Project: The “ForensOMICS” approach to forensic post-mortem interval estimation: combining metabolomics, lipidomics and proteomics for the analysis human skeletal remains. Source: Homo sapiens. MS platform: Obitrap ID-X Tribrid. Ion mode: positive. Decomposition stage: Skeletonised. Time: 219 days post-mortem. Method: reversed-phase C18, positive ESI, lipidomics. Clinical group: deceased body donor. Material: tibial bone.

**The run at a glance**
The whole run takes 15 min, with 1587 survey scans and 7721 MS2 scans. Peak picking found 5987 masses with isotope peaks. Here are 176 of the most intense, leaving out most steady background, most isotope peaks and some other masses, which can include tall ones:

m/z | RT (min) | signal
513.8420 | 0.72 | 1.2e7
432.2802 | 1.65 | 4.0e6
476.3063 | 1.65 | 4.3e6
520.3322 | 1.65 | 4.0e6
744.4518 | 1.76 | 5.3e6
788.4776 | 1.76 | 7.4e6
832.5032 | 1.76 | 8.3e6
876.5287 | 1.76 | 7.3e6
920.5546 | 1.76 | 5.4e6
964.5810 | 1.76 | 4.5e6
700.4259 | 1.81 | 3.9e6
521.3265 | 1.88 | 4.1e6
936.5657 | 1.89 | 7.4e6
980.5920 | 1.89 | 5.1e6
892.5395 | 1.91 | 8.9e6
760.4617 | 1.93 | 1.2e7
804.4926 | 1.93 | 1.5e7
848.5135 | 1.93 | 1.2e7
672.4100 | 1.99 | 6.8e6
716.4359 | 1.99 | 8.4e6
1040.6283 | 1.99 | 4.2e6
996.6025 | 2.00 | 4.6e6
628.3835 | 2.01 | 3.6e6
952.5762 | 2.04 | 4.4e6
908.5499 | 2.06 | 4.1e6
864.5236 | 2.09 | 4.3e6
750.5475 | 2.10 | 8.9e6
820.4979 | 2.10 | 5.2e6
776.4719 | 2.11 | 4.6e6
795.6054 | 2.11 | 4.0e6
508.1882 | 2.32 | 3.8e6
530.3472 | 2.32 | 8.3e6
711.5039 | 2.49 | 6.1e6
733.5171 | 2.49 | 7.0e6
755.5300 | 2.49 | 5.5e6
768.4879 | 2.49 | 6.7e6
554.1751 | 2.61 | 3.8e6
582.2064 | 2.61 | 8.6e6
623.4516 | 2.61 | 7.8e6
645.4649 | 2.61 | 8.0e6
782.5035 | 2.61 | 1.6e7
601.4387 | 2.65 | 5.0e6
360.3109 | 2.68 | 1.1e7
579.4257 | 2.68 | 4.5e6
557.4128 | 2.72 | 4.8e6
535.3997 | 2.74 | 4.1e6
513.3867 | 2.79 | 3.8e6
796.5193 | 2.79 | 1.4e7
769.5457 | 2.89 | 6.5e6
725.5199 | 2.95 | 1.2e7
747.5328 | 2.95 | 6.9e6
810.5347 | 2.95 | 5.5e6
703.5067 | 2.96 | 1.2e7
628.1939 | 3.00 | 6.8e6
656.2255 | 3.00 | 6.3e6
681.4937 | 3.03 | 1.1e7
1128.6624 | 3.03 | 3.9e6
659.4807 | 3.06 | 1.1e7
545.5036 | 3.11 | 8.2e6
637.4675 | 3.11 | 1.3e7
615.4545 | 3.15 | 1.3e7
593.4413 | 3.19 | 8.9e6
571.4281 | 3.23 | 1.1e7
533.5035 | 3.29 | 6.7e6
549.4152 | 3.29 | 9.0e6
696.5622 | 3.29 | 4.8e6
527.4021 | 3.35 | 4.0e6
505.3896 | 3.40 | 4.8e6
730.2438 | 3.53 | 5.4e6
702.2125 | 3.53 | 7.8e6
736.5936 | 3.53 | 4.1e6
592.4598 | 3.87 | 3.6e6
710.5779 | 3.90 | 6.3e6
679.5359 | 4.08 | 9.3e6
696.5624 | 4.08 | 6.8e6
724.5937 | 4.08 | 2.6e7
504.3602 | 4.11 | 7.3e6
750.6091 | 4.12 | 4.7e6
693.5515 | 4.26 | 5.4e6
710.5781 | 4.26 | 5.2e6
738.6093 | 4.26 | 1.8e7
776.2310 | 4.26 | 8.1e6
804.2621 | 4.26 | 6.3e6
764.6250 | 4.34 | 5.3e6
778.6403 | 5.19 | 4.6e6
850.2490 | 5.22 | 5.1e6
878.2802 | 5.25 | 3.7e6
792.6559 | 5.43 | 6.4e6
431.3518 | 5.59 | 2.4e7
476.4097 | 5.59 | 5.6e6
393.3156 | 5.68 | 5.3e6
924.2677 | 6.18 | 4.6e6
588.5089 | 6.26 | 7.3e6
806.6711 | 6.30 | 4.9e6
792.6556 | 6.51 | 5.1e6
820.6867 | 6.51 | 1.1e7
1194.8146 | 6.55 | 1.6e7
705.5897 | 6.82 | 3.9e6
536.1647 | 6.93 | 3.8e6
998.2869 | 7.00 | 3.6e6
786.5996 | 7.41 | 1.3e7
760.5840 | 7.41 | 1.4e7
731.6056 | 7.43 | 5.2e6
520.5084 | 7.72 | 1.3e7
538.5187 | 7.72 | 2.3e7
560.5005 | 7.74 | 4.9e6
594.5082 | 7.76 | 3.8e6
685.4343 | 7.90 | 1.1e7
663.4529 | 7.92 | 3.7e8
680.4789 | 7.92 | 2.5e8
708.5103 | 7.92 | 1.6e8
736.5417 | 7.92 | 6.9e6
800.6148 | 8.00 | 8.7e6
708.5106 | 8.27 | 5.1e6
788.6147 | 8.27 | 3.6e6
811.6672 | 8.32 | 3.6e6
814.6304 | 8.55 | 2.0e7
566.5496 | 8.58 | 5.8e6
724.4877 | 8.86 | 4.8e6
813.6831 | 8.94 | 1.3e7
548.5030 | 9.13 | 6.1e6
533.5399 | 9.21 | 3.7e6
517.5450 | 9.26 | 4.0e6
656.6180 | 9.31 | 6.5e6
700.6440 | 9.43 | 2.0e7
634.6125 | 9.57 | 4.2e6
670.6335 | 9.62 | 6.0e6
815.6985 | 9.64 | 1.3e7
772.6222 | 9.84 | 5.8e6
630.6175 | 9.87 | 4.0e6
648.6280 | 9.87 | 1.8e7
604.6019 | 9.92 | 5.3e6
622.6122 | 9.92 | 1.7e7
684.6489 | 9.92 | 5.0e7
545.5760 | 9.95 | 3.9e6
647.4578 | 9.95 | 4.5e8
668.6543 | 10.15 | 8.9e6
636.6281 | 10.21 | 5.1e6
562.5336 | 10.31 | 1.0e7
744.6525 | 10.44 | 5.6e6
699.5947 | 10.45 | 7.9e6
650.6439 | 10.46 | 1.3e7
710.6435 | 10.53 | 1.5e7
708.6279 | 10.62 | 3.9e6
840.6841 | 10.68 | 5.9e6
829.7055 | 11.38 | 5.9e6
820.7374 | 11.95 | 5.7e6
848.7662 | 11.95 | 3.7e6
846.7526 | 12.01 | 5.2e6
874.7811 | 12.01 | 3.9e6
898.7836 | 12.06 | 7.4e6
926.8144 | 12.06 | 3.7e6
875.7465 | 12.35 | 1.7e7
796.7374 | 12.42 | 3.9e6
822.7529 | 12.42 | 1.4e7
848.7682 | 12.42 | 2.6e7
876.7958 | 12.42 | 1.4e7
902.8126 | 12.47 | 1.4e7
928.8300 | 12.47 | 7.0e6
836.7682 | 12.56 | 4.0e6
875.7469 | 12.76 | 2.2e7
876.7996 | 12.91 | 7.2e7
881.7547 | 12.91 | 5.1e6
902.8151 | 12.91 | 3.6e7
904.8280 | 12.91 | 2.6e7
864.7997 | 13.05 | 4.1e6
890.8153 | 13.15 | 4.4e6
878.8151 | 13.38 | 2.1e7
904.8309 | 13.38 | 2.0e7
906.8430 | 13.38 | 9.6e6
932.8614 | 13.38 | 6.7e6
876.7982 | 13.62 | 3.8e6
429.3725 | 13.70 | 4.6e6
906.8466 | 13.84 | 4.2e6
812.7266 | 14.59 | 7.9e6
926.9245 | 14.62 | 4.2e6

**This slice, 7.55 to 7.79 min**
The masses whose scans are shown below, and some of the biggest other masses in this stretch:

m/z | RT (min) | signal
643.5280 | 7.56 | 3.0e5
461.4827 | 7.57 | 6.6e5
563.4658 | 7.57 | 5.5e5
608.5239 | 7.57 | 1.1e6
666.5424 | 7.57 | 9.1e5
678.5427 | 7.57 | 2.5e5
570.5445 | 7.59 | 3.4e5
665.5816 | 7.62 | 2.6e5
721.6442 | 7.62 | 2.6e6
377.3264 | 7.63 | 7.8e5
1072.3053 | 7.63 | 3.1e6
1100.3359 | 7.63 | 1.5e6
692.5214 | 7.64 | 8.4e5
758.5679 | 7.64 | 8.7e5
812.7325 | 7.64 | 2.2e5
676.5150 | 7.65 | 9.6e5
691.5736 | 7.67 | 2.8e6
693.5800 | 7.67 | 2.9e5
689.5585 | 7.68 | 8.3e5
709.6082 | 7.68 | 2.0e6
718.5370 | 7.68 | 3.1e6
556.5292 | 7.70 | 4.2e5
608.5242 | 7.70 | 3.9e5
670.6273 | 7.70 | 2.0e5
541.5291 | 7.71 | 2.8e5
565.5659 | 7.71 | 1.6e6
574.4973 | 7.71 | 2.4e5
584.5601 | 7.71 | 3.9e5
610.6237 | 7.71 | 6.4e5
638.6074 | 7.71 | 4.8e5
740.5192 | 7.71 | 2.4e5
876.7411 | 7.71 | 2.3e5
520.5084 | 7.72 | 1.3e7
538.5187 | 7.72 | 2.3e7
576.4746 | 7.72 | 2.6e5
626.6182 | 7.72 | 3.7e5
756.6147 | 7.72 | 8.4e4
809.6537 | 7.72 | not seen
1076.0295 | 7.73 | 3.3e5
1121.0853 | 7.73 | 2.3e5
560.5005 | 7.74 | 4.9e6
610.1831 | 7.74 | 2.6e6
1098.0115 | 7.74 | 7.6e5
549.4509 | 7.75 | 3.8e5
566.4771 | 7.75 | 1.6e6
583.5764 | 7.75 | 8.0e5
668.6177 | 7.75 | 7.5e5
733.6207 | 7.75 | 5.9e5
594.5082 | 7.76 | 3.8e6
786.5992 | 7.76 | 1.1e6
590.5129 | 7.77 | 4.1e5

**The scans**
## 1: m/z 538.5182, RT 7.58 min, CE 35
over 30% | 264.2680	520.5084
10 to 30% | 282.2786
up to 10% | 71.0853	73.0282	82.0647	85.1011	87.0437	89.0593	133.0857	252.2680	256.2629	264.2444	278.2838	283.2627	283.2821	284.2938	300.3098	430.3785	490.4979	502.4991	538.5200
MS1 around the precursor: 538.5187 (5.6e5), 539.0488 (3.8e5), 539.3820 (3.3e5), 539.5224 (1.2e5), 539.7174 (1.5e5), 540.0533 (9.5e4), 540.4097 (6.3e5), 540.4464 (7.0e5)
Fragments: 520.5084 C34H66NO2+, 264.2680 C18H34N+. ceramide; Cer 18:1;O2/16:0; C34H67NO3; [M+H]+. Double-bond positions are not determined.

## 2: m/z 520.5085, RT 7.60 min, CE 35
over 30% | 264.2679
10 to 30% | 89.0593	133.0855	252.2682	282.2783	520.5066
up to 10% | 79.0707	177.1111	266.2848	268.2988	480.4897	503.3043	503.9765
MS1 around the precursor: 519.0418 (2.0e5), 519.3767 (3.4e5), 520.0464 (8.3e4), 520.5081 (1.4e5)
Appears at about the same time as scan 1, and together they fit one molecule, C34H67NO3, as [M+H]+ there and [M+H-H2O]+ here. The ion is then C34H66NO2+.

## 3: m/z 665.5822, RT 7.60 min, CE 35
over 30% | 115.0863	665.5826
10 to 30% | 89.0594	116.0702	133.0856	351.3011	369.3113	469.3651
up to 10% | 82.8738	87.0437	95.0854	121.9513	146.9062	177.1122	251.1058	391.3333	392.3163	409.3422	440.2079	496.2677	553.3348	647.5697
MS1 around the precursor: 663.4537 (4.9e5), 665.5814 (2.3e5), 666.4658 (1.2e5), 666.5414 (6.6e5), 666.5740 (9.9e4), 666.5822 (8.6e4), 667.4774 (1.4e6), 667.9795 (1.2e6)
Best ion formula, uncertain: C40H77N2O5+. The call may need more than this one scan. (p = 0.83).
Candidates for C40H76N2O5 [M+H]+, with the chance of each: CCCCCCCCC=CCCCCCCCC(=O)OC(CCCCCCCC)CCCCCCCC(=O)NC(CCCN)C(=O)O (0.05); CCCCCCCCCCCCCC(CC(=O)NC(CCCN)C(=O)O)OC(=O)CCCCCCCCCC1CC1CCCCCC (0.04); CCCCCCCCC=CCCCCCCCC(=O)OC(CCCCCCCCCCCCCC)CC(=O)NC(CCCN)C(=O)O (in silico) (0.04); not listed (0.87)

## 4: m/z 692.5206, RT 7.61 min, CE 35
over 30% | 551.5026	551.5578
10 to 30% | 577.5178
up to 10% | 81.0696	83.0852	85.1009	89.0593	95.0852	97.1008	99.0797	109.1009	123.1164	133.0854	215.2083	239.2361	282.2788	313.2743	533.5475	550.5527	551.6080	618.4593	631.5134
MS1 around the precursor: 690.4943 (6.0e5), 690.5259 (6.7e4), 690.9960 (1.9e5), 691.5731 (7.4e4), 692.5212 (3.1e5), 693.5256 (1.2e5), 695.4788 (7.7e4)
Fragments: 551.5026 C35H67O4+, 95.0852 C7H11+. phosphatidylethanolamine; PE 32:0; C37H74NO8P; [M+H]+.

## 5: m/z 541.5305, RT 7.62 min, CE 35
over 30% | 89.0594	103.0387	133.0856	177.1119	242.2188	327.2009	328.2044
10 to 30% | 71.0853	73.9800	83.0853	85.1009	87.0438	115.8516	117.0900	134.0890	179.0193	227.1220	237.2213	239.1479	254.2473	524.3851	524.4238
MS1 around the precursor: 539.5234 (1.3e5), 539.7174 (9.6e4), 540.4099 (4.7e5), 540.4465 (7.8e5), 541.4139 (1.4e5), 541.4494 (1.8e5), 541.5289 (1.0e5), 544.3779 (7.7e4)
Fragments with one fitting formula: 103.0387 C4H7O3+, 89.0594 C4H9O2+, 87.0438 C4H7O2+, 85.1009 C6H13+, 71.0853 C5H11+. Often a marker: 89.0594 (polyethylene glycol unit); isomers are possible. Formula: undetermined. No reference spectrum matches. The spectrum may be mixed.

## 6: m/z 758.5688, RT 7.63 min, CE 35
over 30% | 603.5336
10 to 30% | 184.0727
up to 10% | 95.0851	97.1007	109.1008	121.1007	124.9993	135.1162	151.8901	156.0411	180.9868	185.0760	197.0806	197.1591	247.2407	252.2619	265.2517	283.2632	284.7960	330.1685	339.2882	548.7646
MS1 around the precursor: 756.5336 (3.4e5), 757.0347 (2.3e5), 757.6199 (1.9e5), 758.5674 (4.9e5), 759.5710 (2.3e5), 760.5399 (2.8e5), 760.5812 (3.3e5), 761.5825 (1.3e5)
Ion formula C42H81NO8P+; adduct and structure open. (p = 0.99)

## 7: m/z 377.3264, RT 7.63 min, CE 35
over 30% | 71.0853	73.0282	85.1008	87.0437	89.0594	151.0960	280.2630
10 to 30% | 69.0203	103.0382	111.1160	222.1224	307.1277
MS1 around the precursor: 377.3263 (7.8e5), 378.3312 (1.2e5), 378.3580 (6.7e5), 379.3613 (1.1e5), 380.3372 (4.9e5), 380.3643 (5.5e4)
Fragments with one fitting formula: 151.0960 C6H15O4+, 89.0594 C4H9O2+, 87.0437 C4H7O2+, 73.0282 C3H5O2+, 71.0853 C5H11+. Often a marker: 89.0594 (polyethylene glycol unit); isomers are possible. Formula: undetermined. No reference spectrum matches.

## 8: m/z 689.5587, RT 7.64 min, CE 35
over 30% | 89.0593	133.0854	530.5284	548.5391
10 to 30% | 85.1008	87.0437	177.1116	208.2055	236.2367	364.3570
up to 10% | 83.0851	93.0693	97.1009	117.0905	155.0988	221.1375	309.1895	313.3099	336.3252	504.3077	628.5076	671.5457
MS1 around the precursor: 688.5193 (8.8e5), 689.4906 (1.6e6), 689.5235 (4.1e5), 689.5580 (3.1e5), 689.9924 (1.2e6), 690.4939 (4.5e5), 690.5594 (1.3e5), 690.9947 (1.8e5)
Assigned product ions: 548.5391 C36H70NO2+, 530.5284 C36H68NO+, 364.3570 C24H46NO+, 236.2367 C16H30N+, 208.2055 C14H26N+, 87.0437 C4H7O2+. Likely formula C38H77N2O6P ([M+H]+, ion C38H78N2O6P+). (p = 0.97)

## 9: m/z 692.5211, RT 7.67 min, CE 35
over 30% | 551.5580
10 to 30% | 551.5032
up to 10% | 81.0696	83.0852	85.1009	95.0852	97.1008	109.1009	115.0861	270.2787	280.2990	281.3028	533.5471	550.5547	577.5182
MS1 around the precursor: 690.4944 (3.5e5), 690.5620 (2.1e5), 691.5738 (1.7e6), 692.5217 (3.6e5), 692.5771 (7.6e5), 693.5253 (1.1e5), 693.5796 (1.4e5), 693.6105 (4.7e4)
Assigned product ions: 551.5032 C35H67O4+, 550.5547 C36H72NO2+. Ion formula C37H75NO8P+; adduct and structure open. The spectrum may be mixed.

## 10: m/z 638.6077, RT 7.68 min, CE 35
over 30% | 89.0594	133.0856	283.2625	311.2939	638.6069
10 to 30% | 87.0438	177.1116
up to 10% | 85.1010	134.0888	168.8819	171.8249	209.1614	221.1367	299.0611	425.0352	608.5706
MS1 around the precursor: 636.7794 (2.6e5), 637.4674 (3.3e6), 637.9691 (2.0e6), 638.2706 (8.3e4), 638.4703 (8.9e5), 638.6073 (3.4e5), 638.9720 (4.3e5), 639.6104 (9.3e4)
Ion formula C40H80NO4+; adduct and structure open. A better scan would help confirm this. (p = 0.93) The spectrum may be mixed.

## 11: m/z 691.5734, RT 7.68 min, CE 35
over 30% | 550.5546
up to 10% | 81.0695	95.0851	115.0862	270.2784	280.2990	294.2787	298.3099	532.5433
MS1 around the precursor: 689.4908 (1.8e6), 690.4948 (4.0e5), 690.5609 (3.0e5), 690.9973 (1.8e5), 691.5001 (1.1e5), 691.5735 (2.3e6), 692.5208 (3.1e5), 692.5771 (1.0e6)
Neutral losses: C2H8NO4P to 550.5546. Assigned ions: 550.5546 C36H72NO2+, 532.5433 C36H70NO+. A weak lead: PE-Cer 36:0;O2, C38H79N2O6P, [M+H]+. (p = 0.60)

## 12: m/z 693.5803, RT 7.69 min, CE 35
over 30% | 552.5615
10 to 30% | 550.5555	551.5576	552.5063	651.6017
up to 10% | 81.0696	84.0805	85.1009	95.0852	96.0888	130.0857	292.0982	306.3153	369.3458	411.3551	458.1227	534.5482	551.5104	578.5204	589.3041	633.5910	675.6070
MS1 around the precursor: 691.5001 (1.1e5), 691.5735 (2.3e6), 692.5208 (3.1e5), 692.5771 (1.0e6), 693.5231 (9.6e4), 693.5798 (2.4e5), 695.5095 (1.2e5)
Neutral losses: C2H8NO4P to 552.5615. A weak lead: PE-Cer 36:0;O2, C38H79N2O6P, [M+H]+. The selected precursor is its M+2 isotope peak. (p = 0.52)

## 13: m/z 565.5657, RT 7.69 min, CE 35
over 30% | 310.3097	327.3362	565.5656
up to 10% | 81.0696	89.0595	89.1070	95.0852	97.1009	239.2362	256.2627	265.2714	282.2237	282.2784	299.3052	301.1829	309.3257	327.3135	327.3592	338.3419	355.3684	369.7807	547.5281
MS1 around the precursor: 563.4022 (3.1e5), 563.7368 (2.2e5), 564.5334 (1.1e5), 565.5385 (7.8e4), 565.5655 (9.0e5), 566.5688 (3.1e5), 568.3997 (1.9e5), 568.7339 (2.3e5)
Fragments: 327.3362 C20H43N2O+, 310.3097 C20H40NO+. [M+H]+ of C36H72N2O2; a weak lead is N-[4-(hexadecanoylamino)butyl]hexadecanamide, CCCCCCCCCCCCCCCC(=O)NCCCCNC(=O)CCCCCCCCCCCCCCC or something close to it. (p = 0.69)

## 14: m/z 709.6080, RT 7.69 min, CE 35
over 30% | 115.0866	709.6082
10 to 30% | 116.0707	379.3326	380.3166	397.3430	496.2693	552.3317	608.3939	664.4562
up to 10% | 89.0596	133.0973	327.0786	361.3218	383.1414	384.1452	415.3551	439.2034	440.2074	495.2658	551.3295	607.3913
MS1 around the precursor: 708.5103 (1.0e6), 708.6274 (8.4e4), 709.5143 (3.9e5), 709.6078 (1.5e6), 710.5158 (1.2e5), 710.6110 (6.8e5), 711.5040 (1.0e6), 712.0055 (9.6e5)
Fragments with one fitting formula: 116.0707 C5H10NO2+, 115.0866 C5H11N2O+. Formula: undetermined. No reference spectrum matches.

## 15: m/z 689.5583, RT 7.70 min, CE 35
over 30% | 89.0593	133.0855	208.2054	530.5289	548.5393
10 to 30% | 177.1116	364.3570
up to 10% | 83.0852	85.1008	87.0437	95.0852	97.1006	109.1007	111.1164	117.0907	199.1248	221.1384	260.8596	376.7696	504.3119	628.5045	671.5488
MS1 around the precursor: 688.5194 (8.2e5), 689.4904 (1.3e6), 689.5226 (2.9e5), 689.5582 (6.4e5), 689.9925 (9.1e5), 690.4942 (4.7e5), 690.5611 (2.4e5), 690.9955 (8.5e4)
Fragments: 548.5393 C36H70NO2+, 530.5289 C36H68NO+, 364.3570 C24H46NO+, 208.2054 C14H26N+. Likely formula C38H77N2O6P ([M+H]+, ion C38H78N2O6P+). (p = 0.96)

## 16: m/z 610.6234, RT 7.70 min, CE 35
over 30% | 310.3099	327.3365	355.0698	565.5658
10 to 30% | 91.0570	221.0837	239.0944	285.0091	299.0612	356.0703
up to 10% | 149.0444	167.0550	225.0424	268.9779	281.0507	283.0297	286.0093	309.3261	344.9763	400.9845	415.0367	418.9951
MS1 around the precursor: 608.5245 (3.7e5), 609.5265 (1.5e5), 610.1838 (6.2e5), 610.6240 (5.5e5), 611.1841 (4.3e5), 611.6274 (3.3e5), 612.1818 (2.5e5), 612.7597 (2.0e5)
Likely siloxane background ion. A better scan would help confirm this. (p = 0.93) The spectrum may be mixed.

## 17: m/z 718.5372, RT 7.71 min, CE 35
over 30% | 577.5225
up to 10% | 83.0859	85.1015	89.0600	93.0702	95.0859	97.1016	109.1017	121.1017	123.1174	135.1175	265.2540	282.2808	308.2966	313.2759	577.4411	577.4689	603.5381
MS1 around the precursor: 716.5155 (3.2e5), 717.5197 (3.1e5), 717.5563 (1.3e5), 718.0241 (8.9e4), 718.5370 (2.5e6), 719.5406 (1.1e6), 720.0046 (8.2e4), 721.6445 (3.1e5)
Ion formula C39H77NO8P+; adduct and structure open. A better scan would help confirm this.

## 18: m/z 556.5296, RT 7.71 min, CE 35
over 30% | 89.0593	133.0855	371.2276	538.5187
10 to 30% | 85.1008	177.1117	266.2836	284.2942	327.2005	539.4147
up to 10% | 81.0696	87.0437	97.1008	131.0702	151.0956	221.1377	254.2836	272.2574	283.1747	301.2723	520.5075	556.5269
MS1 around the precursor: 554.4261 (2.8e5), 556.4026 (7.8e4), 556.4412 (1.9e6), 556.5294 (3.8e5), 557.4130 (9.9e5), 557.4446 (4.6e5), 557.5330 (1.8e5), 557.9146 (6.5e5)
Neutral losses: H2O to 538.5187. Peaks explained: 538.5187 C34H68NO3+, 284.2942 C18H38NO+, 266.2836 C18H36N+. Likely formula C34H69NO4 ([M+H]+, ion C34H70NO4+). (p = 0.93) The spectrum may be mixed.

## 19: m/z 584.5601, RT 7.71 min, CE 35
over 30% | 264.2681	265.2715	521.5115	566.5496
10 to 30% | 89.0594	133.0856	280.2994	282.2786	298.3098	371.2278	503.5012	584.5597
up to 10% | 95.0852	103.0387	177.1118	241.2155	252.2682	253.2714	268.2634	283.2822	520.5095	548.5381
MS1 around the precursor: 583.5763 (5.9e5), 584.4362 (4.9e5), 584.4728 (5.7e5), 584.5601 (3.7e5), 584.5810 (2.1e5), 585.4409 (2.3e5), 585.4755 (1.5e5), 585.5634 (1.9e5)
Neutral losses: H2O to 566.5496. Peaks explained: 566.5496 C36H72NO3+, 264.2681 C18H34N+. A weak lead: Cer 36:0;O3, C36H73NO4, [M+H]+. (p = 0.51) The spectrum may be mixed.

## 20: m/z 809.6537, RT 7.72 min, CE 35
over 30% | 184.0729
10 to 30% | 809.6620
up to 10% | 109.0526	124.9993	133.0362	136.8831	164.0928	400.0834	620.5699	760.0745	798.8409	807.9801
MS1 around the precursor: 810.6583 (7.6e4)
Likely formula C47H89N2O6P ([M+H]+, ion C47H90N2O6P+). (p = 0.97)

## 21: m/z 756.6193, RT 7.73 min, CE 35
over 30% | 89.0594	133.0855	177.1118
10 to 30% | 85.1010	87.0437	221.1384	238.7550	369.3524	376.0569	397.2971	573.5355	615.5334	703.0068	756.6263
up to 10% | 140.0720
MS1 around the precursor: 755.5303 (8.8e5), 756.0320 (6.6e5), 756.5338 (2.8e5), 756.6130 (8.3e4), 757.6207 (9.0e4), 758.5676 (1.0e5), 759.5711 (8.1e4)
Fragments with one fitting formula: 89.0594 C4H9O2+, 87.0437 C4H7O2+, 85.1010 C6H13+. Often a marker: 89.0594 (polyethylene glycol unit); isomers are possible. Formula: undetermined. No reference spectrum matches. The spectrum may be mixed.

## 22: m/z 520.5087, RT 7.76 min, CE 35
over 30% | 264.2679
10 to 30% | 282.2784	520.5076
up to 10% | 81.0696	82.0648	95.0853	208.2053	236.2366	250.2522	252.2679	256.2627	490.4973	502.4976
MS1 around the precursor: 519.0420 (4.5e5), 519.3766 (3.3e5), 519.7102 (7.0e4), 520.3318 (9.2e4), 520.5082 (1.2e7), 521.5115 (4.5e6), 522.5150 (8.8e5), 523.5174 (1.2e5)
Comes out with scan 1, and together they fit one molecule, C34H67NO3, as [M+H]+ there and [M+H-H2O]+ here. That would make the ion C34H66NO2+.

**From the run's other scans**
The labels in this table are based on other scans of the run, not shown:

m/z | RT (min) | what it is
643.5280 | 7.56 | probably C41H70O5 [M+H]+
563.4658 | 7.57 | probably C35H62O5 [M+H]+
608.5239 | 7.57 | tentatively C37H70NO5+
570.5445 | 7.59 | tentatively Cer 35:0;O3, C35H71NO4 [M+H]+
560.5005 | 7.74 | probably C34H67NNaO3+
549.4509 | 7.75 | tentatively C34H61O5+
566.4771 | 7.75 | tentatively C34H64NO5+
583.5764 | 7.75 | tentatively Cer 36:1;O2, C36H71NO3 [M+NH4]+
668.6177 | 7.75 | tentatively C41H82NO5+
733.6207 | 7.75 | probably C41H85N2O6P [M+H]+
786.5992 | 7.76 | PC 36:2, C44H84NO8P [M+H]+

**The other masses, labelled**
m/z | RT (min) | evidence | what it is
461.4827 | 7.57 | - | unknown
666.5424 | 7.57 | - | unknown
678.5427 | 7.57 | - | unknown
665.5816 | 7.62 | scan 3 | tentatively C40H77N2O5+
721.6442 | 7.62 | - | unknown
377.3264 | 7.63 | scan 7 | unknown
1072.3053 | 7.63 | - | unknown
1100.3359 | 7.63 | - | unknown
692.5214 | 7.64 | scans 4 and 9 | PE 32:0, C37H74NO8P [M+H]+
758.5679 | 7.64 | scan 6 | C42H81NO8P+
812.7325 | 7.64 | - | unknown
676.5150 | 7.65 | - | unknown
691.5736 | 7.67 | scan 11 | tentatively PE-Cer 36:0;O2, C38H79N2O6P [M+H]+
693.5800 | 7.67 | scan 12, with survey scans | probably an isotope peak of 691.5736
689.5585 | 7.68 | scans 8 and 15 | probably C38H77N2O6P [M+H]+
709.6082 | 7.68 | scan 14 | unknown
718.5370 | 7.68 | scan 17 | probably C39H77NO8P+
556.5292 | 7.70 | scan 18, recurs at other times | probably C34H69NO4 [M+H]+ (the spectrum may be mixed) (perhaps background, or a peak's tail)
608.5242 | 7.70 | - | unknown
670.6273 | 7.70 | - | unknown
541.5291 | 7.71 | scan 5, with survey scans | probably an isotope peak of 538.5187
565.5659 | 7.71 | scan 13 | tentatively N-[4-(hexadecanoylamino)butyl]hexadecanamide or an isomer, C36H72N2O2 [M+H]+, usually a lab contaminant
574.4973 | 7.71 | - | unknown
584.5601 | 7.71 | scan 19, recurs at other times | tentatively Cer 36:0;O3, C36H73NO4 [M+H]+ (the spectrum may be mixed) (perhaps background, or a peak's tail)
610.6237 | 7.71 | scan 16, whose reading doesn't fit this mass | unknown
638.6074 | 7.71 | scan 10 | probably C40H80NO4+ (the spectrum may be mixed)
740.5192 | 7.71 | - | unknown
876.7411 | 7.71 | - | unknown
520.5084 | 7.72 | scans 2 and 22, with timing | probably [M+H-H2O]+ of the molecule that gives 538.5187 (Cer 18:1;O2/16:0)
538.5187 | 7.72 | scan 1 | Cer 18:1;O2/16:0, C34H67NO3 [M+H]+
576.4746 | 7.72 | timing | probably [M+K]+ of the molecule that gives 538.5187 (Cer 18:1;O2/16:0)
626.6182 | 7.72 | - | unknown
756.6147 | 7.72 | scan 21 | unknown
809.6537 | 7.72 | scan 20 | probably C47H89N2O6P [M+H]+ (not in the survey scan, so doubtful)
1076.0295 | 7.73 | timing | probably [2M+H]+ of the molecule that gives 538.5187 (Cer 18:1;O2/16:0)
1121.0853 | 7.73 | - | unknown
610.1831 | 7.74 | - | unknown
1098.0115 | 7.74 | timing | probably [2M+Na]+ of the molecule that gives 560.5005 (C34H67NO3)
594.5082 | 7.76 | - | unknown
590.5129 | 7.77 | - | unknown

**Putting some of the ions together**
- At 7.72 min, 4 masses probably come from one molecule, Cer 18:1;O2/16:0 (C34H67NO3): 538.5187 [M+H]+, 576.4746 [M+K]+, 520.5084 [M+H-H2O]+ and 1076.0295 [2M+H]+.
- At 7.74 min, 2 masses probably come from one molecule, C34H67NO3: 560.5005 [M+Na]+ and 1098.0115 [2M+Na]+.